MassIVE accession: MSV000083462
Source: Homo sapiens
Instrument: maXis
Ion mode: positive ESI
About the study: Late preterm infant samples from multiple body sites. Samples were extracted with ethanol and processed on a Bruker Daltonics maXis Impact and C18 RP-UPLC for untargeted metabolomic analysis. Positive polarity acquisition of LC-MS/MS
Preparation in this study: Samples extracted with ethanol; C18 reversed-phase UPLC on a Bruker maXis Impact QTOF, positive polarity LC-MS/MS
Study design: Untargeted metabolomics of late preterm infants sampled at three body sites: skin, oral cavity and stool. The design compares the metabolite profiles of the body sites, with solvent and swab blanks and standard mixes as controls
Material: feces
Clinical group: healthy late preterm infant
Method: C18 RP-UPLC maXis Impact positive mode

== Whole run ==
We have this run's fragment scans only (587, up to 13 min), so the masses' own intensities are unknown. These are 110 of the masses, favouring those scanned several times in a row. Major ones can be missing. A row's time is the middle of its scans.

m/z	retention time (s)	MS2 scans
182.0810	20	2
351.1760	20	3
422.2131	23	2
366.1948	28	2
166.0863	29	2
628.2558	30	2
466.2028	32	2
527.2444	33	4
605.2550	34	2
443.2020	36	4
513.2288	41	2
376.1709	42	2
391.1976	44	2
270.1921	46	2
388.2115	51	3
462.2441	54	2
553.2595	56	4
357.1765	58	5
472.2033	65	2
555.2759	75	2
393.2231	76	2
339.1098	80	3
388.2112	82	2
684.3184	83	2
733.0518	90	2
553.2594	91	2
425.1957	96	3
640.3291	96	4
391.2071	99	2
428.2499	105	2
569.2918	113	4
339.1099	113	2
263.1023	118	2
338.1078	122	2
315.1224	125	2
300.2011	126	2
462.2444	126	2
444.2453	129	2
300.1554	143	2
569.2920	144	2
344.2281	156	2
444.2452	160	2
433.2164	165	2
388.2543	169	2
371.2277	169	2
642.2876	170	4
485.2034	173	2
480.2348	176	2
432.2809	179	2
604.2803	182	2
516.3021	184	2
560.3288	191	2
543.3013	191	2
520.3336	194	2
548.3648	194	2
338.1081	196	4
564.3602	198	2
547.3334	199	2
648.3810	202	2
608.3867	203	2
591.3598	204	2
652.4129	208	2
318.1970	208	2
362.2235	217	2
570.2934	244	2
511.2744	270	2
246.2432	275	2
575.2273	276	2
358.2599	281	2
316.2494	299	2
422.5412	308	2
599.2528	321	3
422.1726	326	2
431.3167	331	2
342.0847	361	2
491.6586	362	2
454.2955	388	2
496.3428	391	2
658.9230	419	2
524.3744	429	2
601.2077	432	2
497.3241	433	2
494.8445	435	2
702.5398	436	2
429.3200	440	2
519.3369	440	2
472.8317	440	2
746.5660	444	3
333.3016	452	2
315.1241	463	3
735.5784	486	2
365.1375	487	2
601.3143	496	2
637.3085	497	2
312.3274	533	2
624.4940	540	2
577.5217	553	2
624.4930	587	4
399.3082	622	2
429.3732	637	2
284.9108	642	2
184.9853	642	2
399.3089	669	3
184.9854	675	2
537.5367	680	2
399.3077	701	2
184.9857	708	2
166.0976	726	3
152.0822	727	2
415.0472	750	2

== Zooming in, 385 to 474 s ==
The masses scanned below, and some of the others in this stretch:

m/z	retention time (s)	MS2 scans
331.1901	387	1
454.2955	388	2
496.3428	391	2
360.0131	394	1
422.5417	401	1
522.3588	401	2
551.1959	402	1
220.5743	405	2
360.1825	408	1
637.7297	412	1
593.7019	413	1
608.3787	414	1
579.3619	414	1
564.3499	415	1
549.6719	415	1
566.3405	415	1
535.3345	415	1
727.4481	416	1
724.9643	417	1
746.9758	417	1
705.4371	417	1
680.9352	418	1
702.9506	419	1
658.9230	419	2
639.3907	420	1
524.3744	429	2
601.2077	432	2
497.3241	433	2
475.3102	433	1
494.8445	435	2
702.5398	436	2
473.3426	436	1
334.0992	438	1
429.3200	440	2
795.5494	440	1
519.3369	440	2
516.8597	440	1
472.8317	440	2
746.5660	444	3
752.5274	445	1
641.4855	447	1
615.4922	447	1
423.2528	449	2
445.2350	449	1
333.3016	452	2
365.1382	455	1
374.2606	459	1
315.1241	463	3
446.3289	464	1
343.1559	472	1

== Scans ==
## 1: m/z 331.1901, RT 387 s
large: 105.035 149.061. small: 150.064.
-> [M+Na]+ of C18H28O4; best candidate, uncertain: 2-(2-heptoxyethoxy)ethyl benzoate, CCCCCCCOCCOCCOC(=O)c1ccccc1. (p = 0.58).
Peaks:
  149.061 = C9H9O2+
  105.035 = C7H5O+
Structure candidates for C18H28O4 [M+Na]+, most likely first:
  2-(2-heptoxyethoxy)ethyl benzoate, CCCCCCCOCCOCCOC(=O)c1ccccc1 (0.58)
  none of these (0.42)

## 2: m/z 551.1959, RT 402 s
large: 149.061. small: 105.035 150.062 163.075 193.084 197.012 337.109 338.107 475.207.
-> Ion C30H31O10+, likely [M+H]+ of C30H30O10; structure open. This scan alone may not settle the call. (p = 0.73).
Peaks:
  337.109 = C20H17O5+
  163.075 = C10H11O2+
  149.061 = C9H9O2+
Structure candidates for C30H30O10 [M+H]+, most likely first:
  O=C(OCCOCCOC(=O)c1ccccc1C(=O)OCCOCCOC(=O)c1ccccc1)c1ccccc1 (in silico) (0.14)
  none of these (0.86)

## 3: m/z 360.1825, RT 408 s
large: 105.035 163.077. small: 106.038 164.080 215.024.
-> [M+NH4]+ of C20H22O5; best candidate, uncertain: Di(propylene glycol) dibenzoate, CC(COCC(C)OC(=O)c1ccccc1)OC(=O)c1ccccc1. (p = 0.63). Likely class: Benzene and substituted derivatives.
Peaks:
  163.077 = C10H11O2+
  105.035 = C7H5O+
Structure candidates for C20H22O5 [M+NH4]+, most likely first:
  Di(propylene glycol) dibenzoate, CC(COCC(C)OC(=O)c1ccccc1)OC(=O)c1ccccc1 (0.63)
  2-(2-benzoyloxypropoxy)propyl benzoate, CC(COC(=O)c1ccccc1)OCC(C)OC(=O)c1ccccc1 (0.14)
  2-(1-benzoyloxypropan-2-yloxy)propyl benzoate, CC(COC(=O)c1ccccc1)OC(C)COC(=O)c1ccccc1 (0.06)
  3-(3-benzoyloxypropoxy)propyl benzoate, O=C(OCCCOCCCOC(=O)c1ccccc1)c1ccccc1 (0.04)
  none of these (0.13)

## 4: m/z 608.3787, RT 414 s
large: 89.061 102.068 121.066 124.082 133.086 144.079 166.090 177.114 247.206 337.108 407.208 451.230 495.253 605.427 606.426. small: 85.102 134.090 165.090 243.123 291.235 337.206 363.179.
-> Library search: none. No formula scored well. Fragments with one fitting formula: 89.061 C4H9O2+, 85.102 C6H13+. Often a marker: 89.061 (polyethylene glycol unit); isomers are possible.

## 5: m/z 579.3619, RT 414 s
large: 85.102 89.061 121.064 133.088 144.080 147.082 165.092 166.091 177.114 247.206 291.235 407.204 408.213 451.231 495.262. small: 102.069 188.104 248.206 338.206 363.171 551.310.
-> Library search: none. No formula scored well. Fragments with one fitting formula: 89.061 C4H9O2+, 85.102 C6H13+. Often a marker: 89.061 (polyethylene glycol unit); isomers are possible.

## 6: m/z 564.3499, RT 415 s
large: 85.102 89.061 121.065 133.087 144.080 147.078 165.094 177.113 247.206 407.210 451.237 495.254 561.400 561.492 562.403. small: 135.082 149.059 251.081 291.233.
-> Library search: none. No formula scored well. Fragments with one fitting formula: 135.082 C9H11O+, 85.102 C6H13+.

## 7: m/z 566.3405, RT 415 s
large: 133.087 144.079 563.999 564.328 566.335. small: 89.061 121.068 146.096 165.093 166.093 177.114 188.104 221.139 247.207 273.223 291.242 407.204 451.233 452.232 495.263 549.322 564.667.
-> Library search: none. No formula scored well. Fragments with one fitting formula: 165.093 C10H13O2+, 89.061 C4H9O2+. Often a marker: 89.061 (polyethylene glycol unit); isomers are possible.

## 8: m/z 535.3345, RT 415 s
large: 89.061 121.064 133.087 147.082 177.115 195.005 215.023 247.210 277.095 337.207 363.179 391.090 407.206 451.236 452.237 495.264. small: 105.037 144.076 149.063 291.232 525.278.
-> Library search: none. No formula scored well. Fragments with one fitting formula: 144.076 C5H10N3O2+, 89.061 C4H9O2+. Often a marker: 89.061 (polyethylene glycol unit); isomers are possible.

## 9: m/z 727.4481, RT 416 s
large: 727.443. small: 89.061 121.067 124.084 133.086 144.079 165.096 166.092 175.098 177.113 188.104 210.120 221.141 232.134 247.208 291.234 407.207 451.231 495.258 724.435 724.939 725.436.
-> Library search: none. No formula scored well. Fragments with one fitting formula: 89.061 C4H9O2+. Often a marker: 89.061 (polyethylene glycol unit); isomers are possible.

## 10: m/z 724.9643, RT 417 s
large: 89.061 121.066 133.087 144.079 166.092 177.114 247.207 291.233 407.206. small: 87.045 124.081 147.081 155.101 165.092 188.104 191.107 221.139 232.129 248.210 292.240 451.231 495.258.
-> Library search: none. No formula scored well. Fragments with one fitting formula: 89.061 C4H9O2+, 87.045 C4H7O2+. Often a marker: 89.061 (polyethylene glycol unit); isomers are possible.

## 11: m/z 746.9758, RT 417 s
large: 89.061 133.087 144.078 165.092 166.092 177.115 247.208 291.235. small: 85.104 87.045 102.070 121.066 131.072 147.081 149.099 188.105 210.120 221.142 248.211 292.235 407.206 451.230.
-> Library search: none. No formula scored well. Fragments with one fitting formula: 89.061 C4H9O2+, 87.045 C4H7O2+. Often a marker: 89.061 (polyethylene glycol unit); isomers are possible.

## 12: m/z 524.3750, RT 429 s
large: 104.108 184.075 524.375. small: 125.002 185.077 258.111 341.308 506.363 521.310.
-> Fragments are those of a lysophosphatidylcholine. Mass fits LPC 18:0, C26H54NO7P, as [M+H]+.
Peaks:
  524.375 = C26H55NO7P+ (precursor)
  506.363 = C26H53NO6P+
  341.308 = C21H41O3+
  258.111 = C8H21NO6P+
  184.075 = C5H15NO4P+
  104.108 = C5H14NO+

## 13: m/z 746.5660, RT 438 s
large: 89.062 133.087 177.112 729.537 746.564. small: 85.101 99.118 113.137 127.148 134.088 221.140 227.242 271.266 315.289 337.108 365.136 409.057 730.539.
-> Ion C37H80NO13+, likely [M+NH4]+ of C37H76O13; structure open. (p = 0.93). Likely class: Organooxygen compounds.
Peaks:
  746.564 = C37H80NO13+ (precursor)
  730.539 = C36H76NO13+
  729.537 = C37H77O13+
  315.289 = C19H39O3+
  271.266 = C17H35O2+
  221.140 = C10H21O5+
  177.112 = C8H17O4+
  133.087 = C6H13O3+
  127.148 = C9H19+
  99.118 = C7H15+
  85.101 = C6H13+
Structure candidates for C37H76O13 [M+NH4]+, most likely first:
  CCCCCCCCCCCCCOCCOCCOCCOCCOCCOCCOCCOCCOCCOCCOCCOCCO (0.34)
  CC(C)CCCCCCCCCCOCCOCCOCCOCCOCCOCCOCCOCCOCCOCCOCCOCCO (0.06)
  none of these (0.60)

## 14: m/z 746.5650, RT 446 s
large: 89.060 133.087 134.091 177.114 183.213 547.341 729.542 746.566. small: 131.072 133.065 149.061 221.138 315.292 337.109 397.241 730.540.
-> Composition C37H80NO13+; not identified further. (p = 0.95). Likely class: Organooxygen compounds.
Peaks:
  746.566 = C37H80NO13+ (precursor)
  729.542 = C37H77O13+
  397.241 = C25H33O4+
  315.292 = C19H39O3+
  221.138 = C10H21O5+
  183.213 = C13H27+
  149.061 = C9H9O2+
  133.087 = C6H13O3+
  133.065 = C9H9O+
  131.072 = C6H11O3+
  89.060 = C4H9O2+

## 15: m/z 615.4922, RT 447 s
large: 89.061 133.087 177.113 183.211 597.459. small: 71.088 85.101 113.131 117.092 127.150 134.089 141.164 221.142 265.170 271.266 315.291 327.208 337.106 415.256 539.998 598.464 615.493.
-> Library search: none. Tentative formulas, best first: C34H67N2O7+ 0.38. Losses from the precursor: NH3 to 598.464. Fragments with one fitting formula: 141.164 C10H21+, 89.061 C4H9O2+, 85.101 C6H13+. Often a marker: 89.061 (polyethylene glycol unit); isomers are possible.

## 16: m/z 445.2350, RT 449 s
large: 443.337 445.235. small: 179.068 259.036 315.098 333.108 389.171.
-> Ion formula probably C20H39NaO7P+. Some main peaks are unassigned, so the spectrum may be mixed.

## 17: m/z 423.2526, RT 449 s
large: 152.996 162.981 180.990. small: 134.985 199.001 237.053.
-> [M+H]+ of C20H39O7P; best candidate, uncertain: dibutyl 2-dibutoxyphosphorylbutanedioate, CCCCOC(=O)CC(C(=O)OCCCC)P(=O)(OCCCC)OCCCC. This scan alone may not settle the call. (p = 0.57).
Peaks:
  237.053 = C8H14O6P+
  199.001 = C4H8O7P+
  180.990 = C4H6O6P+
  162.981 = C4H4O5P+
  152.996 = C3H6O5P+
  134.985 = C3H4O4P+
Structure candidates for C20H39O7P [M+H]+, most likely first:
  dibutyl 2-dibutoxyphosphorylbutanedioate, CCCCOC(=O)CC(C(=O)OCCCC)P(=O)(OCCCC)OCCCC (0.57)
  none of these (0.43)

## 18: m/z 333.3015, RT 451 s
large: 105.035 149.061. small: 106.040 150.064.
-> Ion formula probably C19H41O4+. This scan alone may not settle the call.

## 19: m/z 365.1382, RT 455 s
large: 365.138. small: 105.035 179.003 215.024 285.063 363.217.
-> Ion formula probably C20H22NaO5+. This scan alone may not settle the call.

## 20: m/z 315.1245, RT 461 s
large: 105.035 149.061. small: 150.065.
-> Likely Diethylene glycol dibenzoate, O=C(OCCOCCOC(=O)c1ccccc1)c1ccccc1 or a close isomer (C18H18O5, [M+H]+). (p = 0.89).
Peaks:
  149.061 = C9H9O2+
  105.035 = C7H5O+
Structure candidates for C18H18O5 [M+H]+, most likely first:
  Diethylene glycol dibenzoate, O=C(OCCOCCOC(=O)c1ccccc1)c1ccccc1 (0.42)
  none of these (0.58)

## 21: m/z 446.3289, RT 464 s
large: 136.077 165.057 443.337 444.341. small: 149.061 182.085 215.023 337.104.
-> Composition C27H44NO4+; not identified further. Some main peaks are unassigned, so the spectrum may be mixed.

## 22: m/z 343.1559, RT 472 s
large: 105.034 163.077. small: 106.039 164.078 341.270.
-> [M+H]+ of C20H22O5; best candidate, uncertain: Di(propylene glycol) dibenzoate, CC(COCC(C)OC(=O)c1ccccc1)OC(=O)c1ccccc1. (p = 0.61). Likely class: Benzene and substituted derivatives.
Peaks:
  163.077 = C10H11O2+
  105.034 = C7H5O+
Structure candidates for C20H22O5 [M+H]+, most likely first:
  Di(propylene glycol) dibenzoate, CC(COCC(C)OC(=O)c1ccccc1)OC(=O)c1ccccc1 (0.61)
  2-(2-benzoyloxypropoxy)propyl benzoate, CC(COC(=O)c1ccccc1)OCC(C)OC(=O)c1ccccc1 (0.11)
  3-(3-benzoyloxypropoxy)propyl benzoate, O=C(OCCCOCCCOC(=O)c1ccccc1)c1ccccc1 (0.10)
  2-(1-benzoyloxypropan-2-yloxy)propyl benzoate, CC(COC(=O)c1ccccc1)OC(C)COC(=O)c1ccccc1 (0.09)
  none of these (0.09)

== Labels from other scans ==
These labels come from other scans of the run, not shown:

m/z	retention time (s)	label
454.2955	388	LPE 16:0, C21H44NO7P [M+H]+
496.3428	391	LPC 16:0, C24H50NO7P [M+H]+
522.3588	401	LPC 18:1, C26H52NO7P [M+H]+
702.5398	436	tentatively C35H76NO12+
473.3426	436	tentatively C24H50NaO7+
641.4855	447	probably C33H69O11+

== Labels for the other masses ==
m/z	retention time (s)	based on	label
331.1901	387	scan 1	tentatively 2-(2-heptoxyethoxy)ethyl benzoate, C18H28O4 [M+Na]+, usually a lab contaminant
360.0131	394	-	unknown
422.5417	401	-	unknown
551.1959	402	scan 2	probably C30H30O10 [M+H]+
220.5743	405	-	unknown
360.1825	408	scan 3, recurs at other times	tentatively Di(propylene glycol) dibenzoate, C20H22O5 [M+NH4]+, usually a lab contaminant (perhaps background, or a peak's tail)
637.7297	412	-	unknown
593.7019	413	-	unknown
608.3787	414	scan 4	unknown
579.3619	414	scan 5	unknown
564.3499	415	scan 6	unknown
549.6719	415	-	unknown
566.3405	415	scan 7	unknown
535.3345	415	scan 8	unknown
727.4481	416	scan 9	unknown
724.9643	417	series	likely an ethoxylated polymer, in a series with steps of C2H4O
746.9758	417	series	likely an ethoxylated polymer, in a series with steps of C2H4O
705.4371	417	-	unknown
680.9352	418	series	likely an ethoxylated polymer, in a series with steps of C2H4O
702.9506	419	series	likely an ethoxylated polymer, in a series with steps of C2H4O
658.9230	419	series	likely an ethoxylated polymer, in a series with steps of C2H4O
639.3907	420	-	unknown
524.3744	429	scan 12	LPC 18:0, C26H54NO7P [M+H]+
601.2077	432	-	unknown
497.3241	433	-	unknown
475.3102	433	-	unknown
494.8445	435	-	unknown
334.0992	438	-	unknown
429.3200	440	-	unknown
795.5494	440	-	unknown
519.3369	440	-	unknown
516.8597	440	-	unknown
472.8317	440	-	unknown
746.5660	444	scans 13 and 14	probably C37H76O13 [M+NH4]+
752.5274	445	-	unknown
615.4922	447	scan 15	unknown
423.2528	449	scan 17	tentatively dibutyl 2-dibutoxyphosphorylbutanedioate, C20H39O7P [M+H]+, usually a lab contaminant
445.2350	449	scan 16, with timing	probably [M+Na]+ of the molecule that gives 423.2528 (tentatively dibutyl 2-dibutoxyphosphorylbutanedioate), usually a lab contaminant
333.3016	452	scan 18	tentatively C19H41O4+
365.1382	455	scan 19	tentatively C20H22NaO5+
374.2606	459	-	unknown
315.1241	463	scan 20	likely Diethylene glycol dibenzoate or an isomer, C18H18O5 [M+H]+, usually a lab contaminant
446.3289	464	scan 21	probably C27H44NO4+ (the spectrum may be mixed)
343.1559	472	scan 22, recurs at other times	tentatively Di(propylene glycol) dibenzoate, C20H22O5 [M+H]+, usually a lab contaminant (perhaps background, or a peak's tail)

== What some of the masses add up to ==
- At 449 s, 2 masses probably come from one molecule, tentatively dibutyl 2-dibutoxyphosphorylbutanedioate (C20H39O7P), usually a lab contaminant: 423.2528 [M+H]+ and 445.2350 [M+Na]+.